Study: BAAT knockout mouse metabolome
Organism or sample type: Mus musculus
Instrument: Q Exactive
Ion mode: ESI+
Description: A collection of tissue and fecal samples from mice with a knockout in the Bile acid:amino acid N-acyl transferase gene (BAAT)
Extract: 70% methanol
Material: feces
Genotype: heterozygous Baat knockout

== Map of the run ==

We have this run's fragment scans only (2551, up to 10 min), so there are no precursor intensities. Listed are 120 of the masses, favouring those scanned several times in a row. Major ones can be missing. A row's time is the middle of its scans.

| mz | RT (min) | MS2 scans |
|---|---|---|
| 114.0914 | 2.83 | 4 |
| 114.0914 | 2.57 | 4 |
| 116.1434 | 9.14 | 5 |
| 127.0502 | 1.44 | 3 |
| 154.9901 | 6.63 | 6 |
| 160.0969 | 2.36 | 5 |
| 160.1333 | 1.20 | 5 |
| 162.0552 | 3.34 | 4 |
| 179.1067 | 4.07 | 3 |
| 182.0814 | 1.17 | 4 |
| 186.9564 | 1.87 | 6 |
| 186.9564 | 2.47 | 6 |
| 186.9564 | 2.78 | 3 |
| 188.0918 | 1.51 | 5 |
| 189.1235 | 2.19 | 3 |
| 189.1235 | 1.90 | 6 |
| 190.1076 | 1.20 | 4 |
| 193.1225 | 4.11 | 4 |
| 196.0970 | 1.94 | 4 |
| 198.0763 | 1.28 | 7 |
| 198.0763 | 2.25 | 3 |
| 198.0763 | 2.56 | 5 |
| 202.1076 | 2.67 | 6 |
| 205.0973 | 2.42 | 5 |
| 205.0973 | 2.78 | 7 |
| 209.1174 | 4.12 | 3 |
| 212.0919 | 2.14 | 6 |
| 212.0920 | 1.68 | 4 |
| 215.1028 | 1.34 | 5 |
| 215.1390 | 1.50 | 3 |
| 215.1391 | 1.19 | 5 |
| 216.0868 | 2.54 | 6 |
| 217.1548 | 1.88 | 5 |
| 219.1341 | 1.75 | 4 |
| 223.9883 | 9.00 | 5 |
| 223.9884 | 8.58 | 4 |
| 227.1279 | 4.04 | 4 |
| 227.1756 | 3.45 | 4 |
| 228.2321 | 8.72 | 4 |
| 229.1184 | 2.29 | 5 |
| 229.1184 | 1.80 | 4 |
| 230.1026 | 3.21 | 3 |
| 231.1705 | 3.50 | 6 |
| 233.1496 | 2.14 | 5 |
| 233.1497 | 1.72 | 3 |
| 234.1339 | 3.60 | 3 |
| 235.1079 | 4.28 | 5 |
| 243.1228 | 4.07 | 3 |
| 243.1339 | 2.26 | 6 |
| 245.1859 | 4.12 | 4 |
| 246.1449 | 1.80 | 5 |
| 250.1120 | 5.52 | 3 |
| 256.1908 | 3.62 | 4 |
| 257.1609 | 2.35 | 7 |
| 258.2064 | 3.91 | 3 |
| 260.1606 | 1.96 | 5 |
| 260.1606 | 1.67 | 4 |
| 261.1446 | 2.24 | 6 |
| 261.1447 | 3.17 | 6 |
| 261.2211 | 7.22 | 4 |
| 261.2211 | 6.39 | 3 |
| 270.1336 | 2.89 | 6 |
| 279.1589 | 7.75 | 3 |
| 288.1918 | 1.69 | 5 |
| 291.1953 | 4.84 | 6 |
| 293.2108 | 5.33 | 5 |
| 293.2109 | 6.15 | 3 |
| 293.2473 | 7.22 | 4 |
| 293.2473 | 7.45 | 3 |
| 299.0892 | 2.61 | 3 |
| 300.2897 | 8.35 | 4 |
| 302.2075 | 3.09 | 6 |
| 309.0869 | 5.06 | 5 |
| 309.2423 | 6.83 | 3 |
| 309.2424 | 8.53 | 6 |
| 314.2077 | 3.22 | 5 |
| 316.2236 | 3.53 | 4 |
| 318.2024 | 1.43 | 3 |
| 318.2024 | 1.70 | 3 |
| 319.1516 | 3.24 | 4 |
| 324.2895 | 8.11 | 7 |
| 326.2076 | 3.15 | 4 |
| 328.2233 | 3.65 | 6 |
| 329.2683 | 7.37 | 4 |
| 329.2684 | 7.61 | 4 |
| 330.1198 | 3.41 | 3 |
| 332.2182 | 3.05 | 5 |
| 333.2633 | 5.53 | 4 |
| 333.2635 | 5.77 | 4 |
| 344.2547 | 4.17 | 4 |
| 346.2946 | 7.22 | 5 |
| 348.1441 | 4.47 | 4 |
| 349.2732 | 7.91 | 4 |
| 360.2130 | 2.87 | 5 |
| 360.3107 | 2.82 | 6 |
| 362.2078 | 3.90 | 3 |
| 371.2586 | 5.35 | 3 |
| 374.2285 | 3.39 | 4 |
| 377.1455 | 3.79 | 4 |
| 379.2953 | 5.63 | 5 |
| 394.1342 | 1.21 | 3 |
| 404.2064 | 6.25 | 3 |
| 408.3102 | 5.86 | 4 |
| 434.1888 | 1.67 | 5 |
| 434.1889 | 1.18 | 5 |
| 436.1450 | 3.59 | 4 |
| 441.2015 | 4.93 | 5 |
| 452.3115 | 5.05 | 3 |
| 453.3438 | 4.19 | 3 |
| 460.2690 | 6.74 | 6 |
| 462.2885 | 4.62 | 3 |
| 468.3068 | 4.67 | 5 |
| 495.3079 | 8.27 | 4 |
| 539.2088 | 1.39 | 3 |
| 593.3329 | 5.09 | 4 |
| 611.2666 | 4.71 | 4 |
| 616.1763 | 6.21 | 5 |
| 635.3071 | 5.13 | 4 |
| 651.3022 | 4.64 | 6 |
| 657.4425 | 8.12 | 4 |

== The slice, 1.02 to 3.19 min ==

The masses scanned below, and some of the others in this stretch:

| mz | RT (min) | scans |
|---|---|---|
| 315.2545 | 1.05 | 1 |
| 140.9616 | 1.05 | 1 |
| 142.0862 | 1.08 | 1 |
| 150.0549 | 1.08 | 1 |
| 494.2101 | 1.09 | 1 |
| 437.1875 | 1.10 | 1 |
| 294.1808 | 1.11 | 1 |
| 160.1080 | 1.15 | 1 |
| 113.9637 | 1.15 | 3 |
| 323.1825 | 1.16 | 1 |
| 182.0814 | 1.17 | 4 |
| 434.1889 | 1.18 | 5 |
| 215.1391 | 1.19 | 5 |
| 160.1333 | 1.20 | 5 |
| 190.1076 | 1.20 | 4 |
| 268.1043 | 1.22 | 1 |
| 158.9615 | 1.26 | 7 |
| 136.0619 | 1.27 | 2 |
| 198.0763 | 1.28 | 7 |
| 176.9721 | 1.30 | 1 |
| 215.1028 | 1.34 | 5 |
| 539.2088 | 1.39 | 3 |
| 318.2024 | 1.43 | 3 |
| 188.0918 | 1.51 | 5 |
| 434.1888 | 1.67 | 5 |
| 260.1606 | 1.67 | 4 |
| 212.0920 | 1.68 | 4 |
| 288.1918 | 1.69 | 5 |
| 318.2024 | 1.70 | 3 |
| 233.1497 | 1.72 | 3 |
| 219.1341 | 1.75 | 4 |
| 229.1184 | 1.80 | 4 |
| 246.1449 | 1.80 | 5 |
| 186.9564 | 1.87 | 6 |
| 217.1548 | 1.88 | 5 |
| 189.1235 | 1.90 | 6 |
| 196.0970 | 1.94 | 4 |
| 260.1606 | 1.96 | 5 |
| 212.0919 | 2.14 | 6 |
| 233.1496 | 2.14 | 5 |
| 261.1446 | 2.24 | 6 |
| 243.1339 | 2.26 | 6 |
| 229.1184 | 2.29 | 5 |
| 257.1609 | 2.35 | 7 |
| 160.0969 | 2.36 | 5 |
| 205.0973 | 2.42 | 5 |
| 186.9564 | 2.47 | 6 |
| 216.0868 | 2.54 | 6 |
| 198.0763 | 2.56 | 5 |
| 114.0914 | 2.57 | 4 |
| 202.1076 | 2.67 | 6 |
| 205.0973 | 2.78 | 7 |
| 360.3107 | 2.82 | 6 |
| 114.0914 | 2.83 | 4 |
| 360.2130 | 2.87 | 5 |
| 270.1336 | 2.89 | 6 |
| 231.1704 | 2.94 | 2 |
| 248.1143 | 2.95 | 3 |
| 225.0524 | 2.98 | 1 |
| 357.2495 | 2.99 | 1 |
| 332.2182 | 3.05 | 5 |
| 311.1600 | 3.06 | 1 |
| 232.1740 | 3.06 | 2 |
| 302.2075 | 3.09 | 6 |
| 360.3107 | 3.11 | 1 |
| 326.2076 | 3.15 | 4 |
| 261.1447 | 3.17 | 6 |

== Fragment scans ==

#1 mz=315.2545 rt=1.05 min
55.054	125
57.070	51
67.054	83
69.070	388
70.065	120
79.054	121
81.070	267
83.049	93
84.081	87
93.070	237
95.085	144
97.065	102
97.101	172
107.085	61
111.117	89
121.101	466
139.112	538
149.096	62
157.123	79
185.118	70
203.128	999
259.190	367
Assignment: Small ions: 157.123 C9H17O2+, 139.112 C9H15O+, 111.117 C8H15+, 107.085 C8H11+, 97.101 C7H13+, 97.065 C6H9O+, 95.085 C7H11+, 93.070 C7H9+, 84.081 C5H10N+, 83.049 C5H7O+, 81.070 C6H9+, 79.054 C6H7+, 70.065 C4H8N+, 69.070 C5H9+, 67.054 C5H7+, 57.070 C4H9+, 55.054 C4H7+.

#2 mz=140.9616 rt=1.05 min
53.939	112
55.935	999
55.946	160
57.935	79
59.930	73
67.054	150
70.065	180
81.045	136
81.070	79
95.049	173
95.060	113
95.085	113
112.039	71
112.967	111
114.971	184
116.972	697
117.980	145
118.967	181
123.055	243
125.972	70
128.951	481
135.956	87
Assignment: Likely inorganic or metal-containing ion.

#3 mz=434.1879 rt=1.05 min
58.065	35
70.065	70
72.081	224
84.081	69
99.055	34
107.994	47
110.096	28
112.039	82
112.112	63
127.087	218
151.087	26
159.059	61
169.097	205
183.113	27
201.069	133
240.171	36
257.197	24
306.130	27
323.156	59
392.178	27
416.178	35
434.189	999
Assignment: Likely formula C17H31N5O4S2 ([M+H]+, ion C17H32N5O4S2+). Likely class: Carboxylic acids and derivatives.
Annotated peaks:
m/z 434.189 precursor
m/z 416.178 C17H30N5O3S2+ (H2O lost)
m/z 392.178 C15H30N5O3S2+ (C2H2O lost)
m/z 323.156 C12H27N4O2S2+ (C5H5NO2 lost)
m/z 306.130 C12H24N3O2S2+ (C5H8N2O2 lost)
m/z 257.197 C12H25N4O2+ (C5H7NO2S2 lost)
m/z 240.171 C12H22N3O2+ (C5H10N2O2S2 lost)
m/z 183.113 C9H15N2O2+
m/z 169.097 C8H13N2O2+
m/z 159.059 C6H11N2OS+
m/z 151.087 C8H11N2O+
m/z 127.087 C6H11N2O+
m/z 112.112 C7H14N+
m/z 112.039 C5H6NO2+
m/z 110.096 C7H12N+
m/z 107.994 C2H6NS2+
m/z 99.055 C4H7N2O+
m/z 84.081 C5H10N+
m/z 72.081 C4H10N+
m/z 70.065 C4H8N+
m/z 58.065 C3H8N+

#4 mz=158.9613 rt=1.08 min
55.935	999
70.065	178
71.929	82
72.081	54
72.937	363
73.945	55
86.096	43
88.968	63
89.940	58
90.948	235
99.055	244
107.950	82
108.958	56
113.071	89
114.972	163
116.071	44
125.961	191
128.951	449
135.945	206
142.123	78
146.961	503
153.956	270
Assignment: Likely inorganic or metal-containing ion.

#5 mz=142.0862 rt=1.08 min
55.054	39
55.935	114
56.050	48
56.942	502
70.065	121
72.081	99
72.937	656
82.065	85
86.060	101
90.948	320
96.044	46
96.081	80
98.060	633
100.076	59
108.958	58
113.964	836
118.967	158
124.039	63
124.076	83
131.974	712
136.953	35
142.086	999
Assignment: Ion formula C7H12NO2+; adduct and structure open. Much of the strong signal is not assigned to this ion.

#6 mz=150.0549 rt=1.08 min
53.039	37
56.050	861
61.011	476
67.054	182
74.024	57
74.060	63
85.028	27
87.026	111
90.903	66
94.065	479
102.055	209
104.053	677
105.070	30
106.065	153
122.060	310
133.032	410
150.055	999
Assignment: Ion formula C8H8NO2+; adduct and structure open.

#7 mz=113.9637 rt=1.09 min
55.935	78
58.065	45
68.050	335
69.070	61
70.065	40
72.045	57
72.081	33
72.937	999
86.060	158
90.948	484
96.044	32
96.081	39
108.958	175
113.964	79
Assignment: Likely iron adduct ion: FeC2H4NO+.

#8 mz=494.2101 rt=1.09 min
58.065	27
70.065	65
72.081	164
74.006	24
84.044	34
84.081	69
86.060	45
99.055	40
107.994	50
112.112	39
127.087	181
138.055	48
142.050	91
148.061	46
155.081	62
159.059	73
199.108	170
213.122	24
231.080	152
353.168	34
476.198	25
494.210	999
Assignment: Small ions: 155.081 C7H11N2O2+, 142.050 C6H8NO3+, 138.055 C7H8NO2+, 127.087 C6H11N2O+, 112.112 C7H14N+, 99.055 C4H7N2O+, 86.060 C4H8NO+, 84.081 C5H10N+, 84.044 C4H6NO+, 72.081 C4H10N+, 70.065 C4H8N+, 58.065 C3H8N+. Formula candidates: C27H32N3O4S+ 0.46.

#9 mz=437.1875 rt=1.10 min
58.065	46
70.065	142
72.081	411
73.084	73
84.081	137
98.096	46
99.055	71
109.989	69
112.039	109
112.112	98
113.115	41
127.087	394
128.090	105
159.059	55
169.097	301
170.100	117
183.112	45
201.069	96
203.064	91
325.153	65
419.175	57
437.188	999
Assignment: Small ions: 169.097 C8H13N2O2+, 127.087 C6H11N2O+, 112.112 C7H14N+, 112.039 C5H6NO2+, 99.055 C4H7N2O+, 98.096 C6H12N+, 84.081 C5H10N+, 72.081 C4H10N+, 70.065 C4H8N+, 58.065 C3H8N+. Formula candidates: C18H34N2O6PS+ 0.37.

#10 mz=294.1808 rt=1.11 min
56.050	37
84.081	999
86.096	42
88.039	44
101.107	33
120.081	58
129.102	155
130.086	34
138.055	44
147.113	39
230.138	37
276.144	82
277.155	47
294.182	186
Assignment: Tentatively Lysylphenylalanine, NCCCCC(N)C(=O)NC(Cc1ccccc1)C(=O)O or a related isomer (C15H23N3O3, [M+H]+). Likely class: Carboxylic acids and derivatives.
Annotated peaks:
m/z 294.182 precursor
m/z 277.155 C15H21N2O3+ (NH3 lost)
m/z 138.055 C7H8NO2+ (C8H16N2O lost)
m/z 129.102 C6H13N2O+ (C9H11NO2 lost)
m/z 120.081 C8H10N+ (C7H14N2O3 lost)
m/z 88.039 C3H6NO2+
m/z 86.096 C5H12N+
m/z 84.081 C5H10N+

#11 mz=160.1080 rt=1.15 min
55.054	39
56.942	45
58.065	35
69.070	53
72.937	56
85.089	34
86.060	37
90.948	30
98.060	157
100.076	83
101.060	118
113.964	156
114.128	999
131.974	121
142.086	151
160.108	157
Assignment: Likely formula C6H13N3O2 ([M+H]+, ion C6H14N3O2+). Much of the strong signal is not assigned to this ion.

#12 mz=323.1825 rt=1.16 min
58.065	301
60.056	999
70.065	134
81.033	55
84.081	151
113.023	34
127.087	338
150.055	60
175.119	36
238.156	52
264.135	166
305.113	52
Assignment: Best ion formula, uncertain: C14H23N6O3+.
Annotated peaks:
m/z 264.135 C13H18N3O3+ (CH5N3 lost)
m/z 238.156 C12H20N3O2+ (C2H3N3O lost)
m/z 150.055 C8H8NO2+ (C6H15N5O lost)
m/z 127.087 C6H11N2O+ (C8H12N4O2 lost)
m/z 84.081 C5H10N+
m/z 81.033 C5H5O+
m/z 70.065 C4H8N+
m/z 58.065 C3H8N+

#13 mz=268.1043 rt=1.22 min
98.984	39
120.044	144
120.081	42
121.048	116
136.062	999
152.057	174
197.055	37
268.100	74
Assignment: Tentatively Adenosine, Nc1ncnc2c1ncn2C1OC(CO)C(O)C1O (C10H13N5O4, [M+H]+). Likely class: Purine nucleosides.
Structure candidates for C10H13N5O4 [M+H]+, most likely first:
Adenosine, Nc1ncnc2c1ncn2C1OC(CO)C(O)C1O: 0.67
other: 0.33
Annotated peaks:
m/z 152.057 C5H6N5O+ (C5H8O3 lost)
m/z 136.062 C5H6N5+ (C5H8O4 lost)
m/z 120.081 C8H10N+ (C2H4N4O4 lost)
m/z 120.044 C7H6NO+ (C3H8N4O3 lost)

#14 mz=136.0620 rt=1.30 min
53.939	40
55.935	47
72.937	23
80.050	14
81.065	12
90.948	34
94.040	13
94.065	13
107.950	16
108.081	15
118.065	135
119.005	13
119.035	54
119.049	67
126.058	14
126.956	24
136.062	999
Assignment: Best ion formula, uncertain: C5H6N5+.

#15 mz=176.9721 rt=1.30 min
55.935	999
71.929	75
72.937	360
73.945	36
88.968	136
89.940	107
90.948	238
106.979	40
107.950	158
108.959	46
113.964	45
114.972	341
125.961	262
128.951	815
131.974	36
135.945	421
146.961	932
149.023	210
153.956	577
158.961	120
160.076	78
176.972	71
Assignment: Likely inorganic or metal-containing ion.

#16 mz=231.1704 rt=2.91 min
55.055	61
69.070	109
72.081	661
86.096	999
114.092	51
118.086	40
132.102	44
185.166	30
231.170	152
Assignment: Tentatively H-Ile-Val-OH, CCC(C)C(N)C(=O)NC(C(=O)O)C(C)C or a related isomer (C11H22N2O3, [M+H]+). Likely class: Carboxylic acids and derivatives.
Annotated peaks:
m/z 231.170 precursor
m/z 132.102 C6H14NO2+ (C5H9NO lost)
m/z 114.092 C6H12NO+ (C5H11NO2 lost)
m/z 86.096 C5H12N+ (C6H11NO3 lost)
m/z 72.081 C4H10N+ (C7H13NO3 lost)
m/z 69.070 C5H9+ (C6H14N2O3 lost)
m/z 55.055 C4H7+ (C7H16N2O3 lost)

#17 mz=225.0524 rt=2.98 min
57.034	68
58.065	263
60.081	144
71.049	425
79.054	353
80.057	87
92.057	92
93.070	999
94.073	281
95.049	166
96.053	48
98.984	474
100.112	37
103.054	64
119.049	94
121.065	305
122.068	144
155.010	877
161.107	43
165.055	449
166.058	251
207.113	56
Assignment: Best ion formula, uncertain: C9H14KO4+. This ion alone may not settle the call.
Annotated peaks:
m/z 155.010 C5H8KO3+ (C4H6O lost)
m/z 121.065 C8H9O+
m/z 119.049 C8H7O+
m/z 103.054 C8H7+
m/z 98.984 C2H4KO2+ (C7H10O2 lost)
m/z 95.049 C6H7O+ (C3H7KO3 lost)
m/z 93.070 C7H9+ (C2H5KO4 lost)
m/z 79.054 C6H7+ (C3H7KO4 lost)
m/z 71.049 C4H7O+ (C5H7KO3 lost)
m/z 57.034 C3H5O+ (C6H9KO3 lost)

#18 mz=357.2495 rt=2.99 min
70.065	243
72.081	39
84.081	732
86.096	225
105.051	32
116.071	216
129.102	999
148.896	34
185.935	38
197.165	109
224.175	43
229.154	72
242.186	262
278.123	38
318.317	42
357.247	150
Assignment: Tentatively Lys-Leu-Pro, CC(C)CC(NC(=O)C(N)CCCCN)C(=O)N1CCCC1C(=O)O or a related isomer (C17H32N4O4, [M+H]+). Likely class: Carboxylic acids and derivatives.
Structure candidates for C17H32N4O4 [M+H]+, most likely first:
Lys-Leu-Pro, CC(C)CC(NC(=O)C(N)CCCCN)C(=O)N1CCCC1C(=O)O: 0.22
Lys-Ile-Pro, CCC(C)C(NC(=O)C(N)CCCCN)C(=O)N1CCCC1C(=O)O: 0.15
other: 0.63
Annotated peaks:
m/z 357.247 precursor
m/z 242.186 C12H24N3O2+ (C5H9NO2 lost)
m/z 229.154 C11H21N2O3+ (C6H12N2O lost)
m/z 224.175 C12H22N3O+ (C5H11NO3 lost)
m/z 197.165 C11H21N2O+ (C6H12N2O3 lost)
m/z 129.102 C6H13N2O+
m/z 116.071 C5H10NO2+
m/z 86.096 C5H12N+
m/z 84.081 C5H10N+
m/z 70.065 C4H8N+

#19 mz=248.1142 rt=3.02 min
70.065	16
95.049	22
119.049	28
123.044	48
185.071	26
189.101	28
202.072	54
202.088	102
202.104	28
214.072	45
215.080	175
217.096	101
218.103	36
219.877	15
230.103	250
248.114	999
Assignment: Likely formula C11H13N5O2 ([M+H]+, ion C11H14N5O2+).
Structure candidates for C11H13N5O2 [M+H]+, most likely first:
CC(CO)c1cn2c3nc[nH]c3c(=O)n(C)c2n1 (in silico): 0.17
other: 0.83
Annotated peaks:
m/z 248.114 precursor
m/z 230.103 C11H12N5O+ (H2O lost)
m/z 218.103 C10H12N5O+ (CH2O lost)
m/z 217.096 C10H11N5O+•
m/z 215.080 C10H9N5O+•
m/z 214.072 C10H8N5O+
m/z 202.072 C9H8N5O+ (C2H6O lost)
m/z 189.101 C9H11N5+•
m/z 123.044 C7H7O2+ (C4H7N5 lost)
m/z 119.049 C8H7O+ (C3H7N5O lost)
m/z 95.049 C6H7O+ (C5H7N5O lost)
m/z 70.065 C4H8N+ (C7H6N4O2 lost)

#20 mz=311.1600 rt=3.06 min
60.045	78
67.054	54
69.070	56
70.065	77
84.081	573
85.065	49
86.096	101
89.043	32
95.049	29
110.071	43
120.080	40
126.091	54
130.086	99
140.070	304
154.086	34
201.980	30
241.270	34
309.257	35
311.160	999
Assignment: Likely formula C15H22N2O5 ([M+H]+, ion C15H23N2O5+). Likely class: Carboxylic acids and derivatives.
Annotated peaks:
m/z 311.160 precursor
m/z 154.086 C8H12NO2+ (C7H11NO3 lost)
m/z 140.070 C7H10NO2+ (C8H13NO3 lost)
m/z 130.086 C6H12NO2+ (C9H11NO3 lost)
m/z 126.091 C7H12NO+ (C8H11NO4 lost)
m/z 120.080 C8H10N+ (C7H13NO5 lost)
m/z 95.049 C6H7O+
m/z 86.096 C5H12N+
m/z 85.065 C5H9O+
m/z 84.081 C5H10N+
m/z 70.065 C4H8N+
m/z 69.070 C5H9+
m/z 67.054 C5H7+
m/z 60.045 C2H6NO+

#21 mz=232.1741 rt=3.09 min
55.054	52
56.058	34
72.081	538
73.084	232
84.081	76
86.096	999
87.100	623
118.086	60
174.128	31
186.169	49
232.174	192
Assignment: Tentatively ValylIsoleucine, CCC(C)C(NC(=O)C(N)C(C)C)C(=O)O or a related isomer (C11H22N2O3, [M+H]+). Likely class: Carboxylic acids and derivatives. The selected precursor is its M+1 isotope peak.

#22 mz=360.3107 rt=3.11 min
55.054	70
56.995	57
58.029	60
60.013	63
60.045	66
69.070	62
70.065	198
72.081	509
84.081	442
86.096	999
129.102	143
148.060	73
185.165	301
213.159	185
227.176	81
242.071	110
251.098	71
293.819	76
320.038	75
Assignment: Best ion formula, uncertain: C20H42NO4+.
Annotated peaks:
m/z 148.060 C5H10NO4+
m/z 86.096 C5H12N+
m/z 84.081 C5H10N+
m/z 72.081 C4H10N+
m/z 70.065 C4H8N+
m/z 69.070 C5H9+
m/z 60.045 C2H6NO+
m/z 58.029 C2H4NO+
m/z 55.054 C4H7+

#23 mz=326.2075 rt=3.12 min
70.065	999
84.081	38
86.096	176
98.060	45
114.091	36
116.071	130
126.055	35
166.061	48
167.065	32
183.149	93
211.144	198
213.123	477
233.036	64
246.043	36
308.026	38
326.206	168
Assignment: Tentatively Ile-Pro-Pro, CCC(C)C(N)C(=O)N1CCCC1C(=O)N1CCCC1C(=O)O or a related isomer (C16H27N3O4, [M+H]+).
Annotated peaks:
m/z 326.206 precursor
m/z 213.123 C10H17N2O3+ (C6H11NO lost)
m/z 211.144 C11H19N2O2+ (C5H9NO2 lost)
m/z 183.149 C10H19N2O+ (C6H9NO3 lost)
m/z 166.061 C7H8N3O2+ (C9H20O2 lost)
m/z 116.071 C5H10NO2+
m/z 98.060 C5H8NO+
m/z 86.096 C5H12N+
m/z 70.065 C4H8N+

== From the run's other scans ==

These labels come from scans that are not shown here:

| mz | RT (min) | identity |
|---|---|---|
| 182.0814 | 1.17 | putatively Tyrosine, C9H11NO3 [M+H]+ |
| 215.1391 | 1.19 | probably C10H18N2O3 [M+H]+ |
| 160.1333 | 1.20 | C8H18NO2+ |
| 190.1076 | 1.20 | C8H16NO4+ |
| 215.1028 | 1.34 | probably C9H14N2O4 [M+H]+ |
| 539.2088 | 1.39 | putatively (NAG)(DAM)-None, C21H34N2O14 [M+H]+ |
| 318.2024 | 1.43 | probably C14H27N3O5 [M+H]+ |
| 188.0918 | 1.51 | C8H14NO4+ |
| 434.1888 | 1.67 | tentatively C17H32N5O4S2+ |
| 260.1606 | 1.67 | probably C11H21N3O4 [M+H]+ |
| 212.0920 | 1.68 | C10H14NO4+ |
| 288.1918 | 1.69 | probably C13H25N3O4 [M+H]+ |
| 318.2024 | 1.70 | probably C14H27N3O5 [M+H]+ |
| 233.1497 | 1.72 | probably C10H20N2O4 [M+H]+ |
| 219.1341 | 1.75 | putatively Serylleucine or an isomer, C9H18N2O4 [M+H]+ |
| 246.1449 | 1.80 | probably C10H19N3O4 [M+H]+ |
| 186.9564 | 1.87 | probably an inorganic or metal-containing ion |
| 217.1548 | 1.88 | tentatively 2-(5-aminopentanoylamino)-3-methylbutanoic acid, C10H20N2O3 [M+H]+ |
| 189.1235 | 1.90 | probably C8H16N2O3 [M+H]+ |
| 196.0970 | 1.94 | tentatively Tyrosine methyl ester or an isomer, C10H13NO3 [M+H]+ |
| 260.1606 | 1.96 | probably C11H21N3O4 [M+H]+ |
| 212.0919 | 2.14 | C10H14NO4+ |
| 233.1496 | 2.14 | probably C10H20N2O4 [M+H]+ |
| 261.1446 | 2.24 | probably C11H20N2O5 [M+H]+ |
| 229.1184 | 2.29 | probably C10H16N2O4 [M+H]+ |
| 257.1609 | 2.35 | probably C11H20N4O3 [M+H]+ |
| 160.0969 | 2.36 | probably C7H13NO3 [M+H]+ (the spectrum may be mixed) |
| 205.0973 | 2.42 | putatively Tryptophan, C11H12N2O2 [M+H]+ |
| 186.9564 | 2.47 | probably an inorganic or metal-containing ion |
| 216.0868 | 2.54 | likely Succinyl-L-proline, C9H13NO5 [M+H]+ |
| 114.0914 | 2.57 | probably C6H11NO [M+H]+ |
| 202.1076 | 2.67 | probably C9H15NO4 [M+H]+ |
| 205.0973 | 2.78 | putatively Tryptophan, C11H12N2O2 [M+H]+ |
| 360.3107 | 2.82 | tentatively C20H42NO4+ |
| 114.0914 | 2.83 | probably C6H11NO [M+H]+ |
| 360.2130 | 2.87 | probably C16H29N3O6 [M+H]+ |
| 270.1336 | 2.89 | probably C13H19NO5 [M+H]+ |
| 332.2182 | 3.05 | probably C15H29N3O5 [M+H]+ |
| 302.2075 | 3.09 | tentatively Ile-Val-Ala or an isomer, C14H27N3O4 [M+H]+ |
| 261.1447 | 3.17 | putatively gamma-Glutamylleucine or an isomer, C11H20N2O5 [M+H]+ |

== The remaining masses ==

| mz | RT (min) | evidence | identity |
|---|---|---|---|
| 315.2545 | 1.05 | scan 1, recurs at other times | unknown (perhaps background, or a peak's tail) |
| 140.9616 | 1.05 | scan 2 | probably an inorganic or metal-containing ion |
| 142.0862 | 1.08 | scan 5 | probably C7H12NO2+ (the spectrum may be mixed) |
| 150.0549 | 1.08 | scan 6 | probably C8H8NO2+ |
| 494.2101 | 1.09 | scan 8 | unknown |
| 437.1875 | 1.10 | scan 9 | unknown |
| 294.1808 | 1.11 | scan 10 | tentatively Lysylphenylalanine or an isomer, C15H23N3O3 [M+H]+ |
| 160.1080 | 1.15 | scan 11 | probably C6H13N3O2 [M+H]+ (the spectrum may be mixed) |
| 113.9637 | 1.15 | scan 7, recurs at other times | probably an iron adduct ion (perhaps background, or a peak's tail) |
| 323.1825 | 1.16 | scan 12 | tentatively C14H23N6O3+ |
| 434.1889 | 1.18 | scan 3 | probably C17H31N5O4S2 [M+H]+ |
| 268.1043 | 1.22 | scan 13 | tentatively Adenosine, C10H13N5O4 [M+H]+ |
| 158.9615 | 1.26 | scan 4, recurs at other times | probably an inorganic or metal-containing ion (perhaps background, or a peak's tail) |
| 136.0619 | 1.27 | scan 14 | tentatively C5H6N5+ |
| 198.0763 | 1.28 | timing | probably [M+H-NH3]+ of the molecule that gives 215.1028 (C9H14N2O4) |
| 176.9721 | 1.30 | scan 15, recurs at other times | probably an inorganic or metal-containing ion (perhaps background, or a peak's tail) |
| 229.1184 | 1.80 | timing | probably [M+H-NH3]+ of the molecule that gives 246.1449 (C10H19N3O4) |
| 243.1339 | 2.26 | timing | probably [M+H-H2O]+ of the molecule that gives 261.1446 (C11H20N2O5) |
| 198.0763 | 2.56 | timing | probably [M+H-H2O]+ of the molecule that gives 216.0868 (likely Succinyl-L-proline) |
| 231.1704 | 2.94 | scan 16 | tentatively H-Ile-Val-OH or an isomer, C11H22N2O3 [M+H]+ |
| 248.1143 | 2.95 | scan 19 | probably C11H13N5O2 [M+H]+ |
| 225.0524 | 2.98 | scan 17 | tentatively C9H14KO4+ |
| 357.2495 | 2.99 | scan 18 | tentatively Lys-Leu-Pro or an isomer, C17H32N4O4 [M+H]+ |
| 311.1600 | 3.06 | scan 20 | probably C15H22N2O5 [M+H]+ |
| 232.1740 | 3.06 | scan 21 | perhaps an isotope peak of C11H23N2O3+ |
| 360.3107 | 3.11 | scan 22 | tentatively C20H42NO4+ |
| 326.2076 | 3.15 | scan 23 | tentatively Ile-Pro-Pro or an isomer, C16H27N3O4 [M+H]+ |

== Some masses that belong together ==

- At 1.34 min, 2 masses probably come from one molecule, C9H14N2O4: 215.1028 [M+H]+ and 198.0763 [M+H-NH3]+.
- At 1.80 min, 2 masses probably come from one molecule, C10H19N3O4: 246.1449 [M+H]+ and 229.1184 [M+H-NH3]+.
- At 2.24 min, 2 masses probably come from one molecule, C11H20N2O5: 261.1446 [M+H]+ and 243.1339 [M+H-H2O]+.
- At 2.54 min, 2 masses probably come from one molecule, likely Succinyl-L-proline (C9H13NO5): 216.0868 [M+H]+ and 198.0763 [M+H-H2O]+.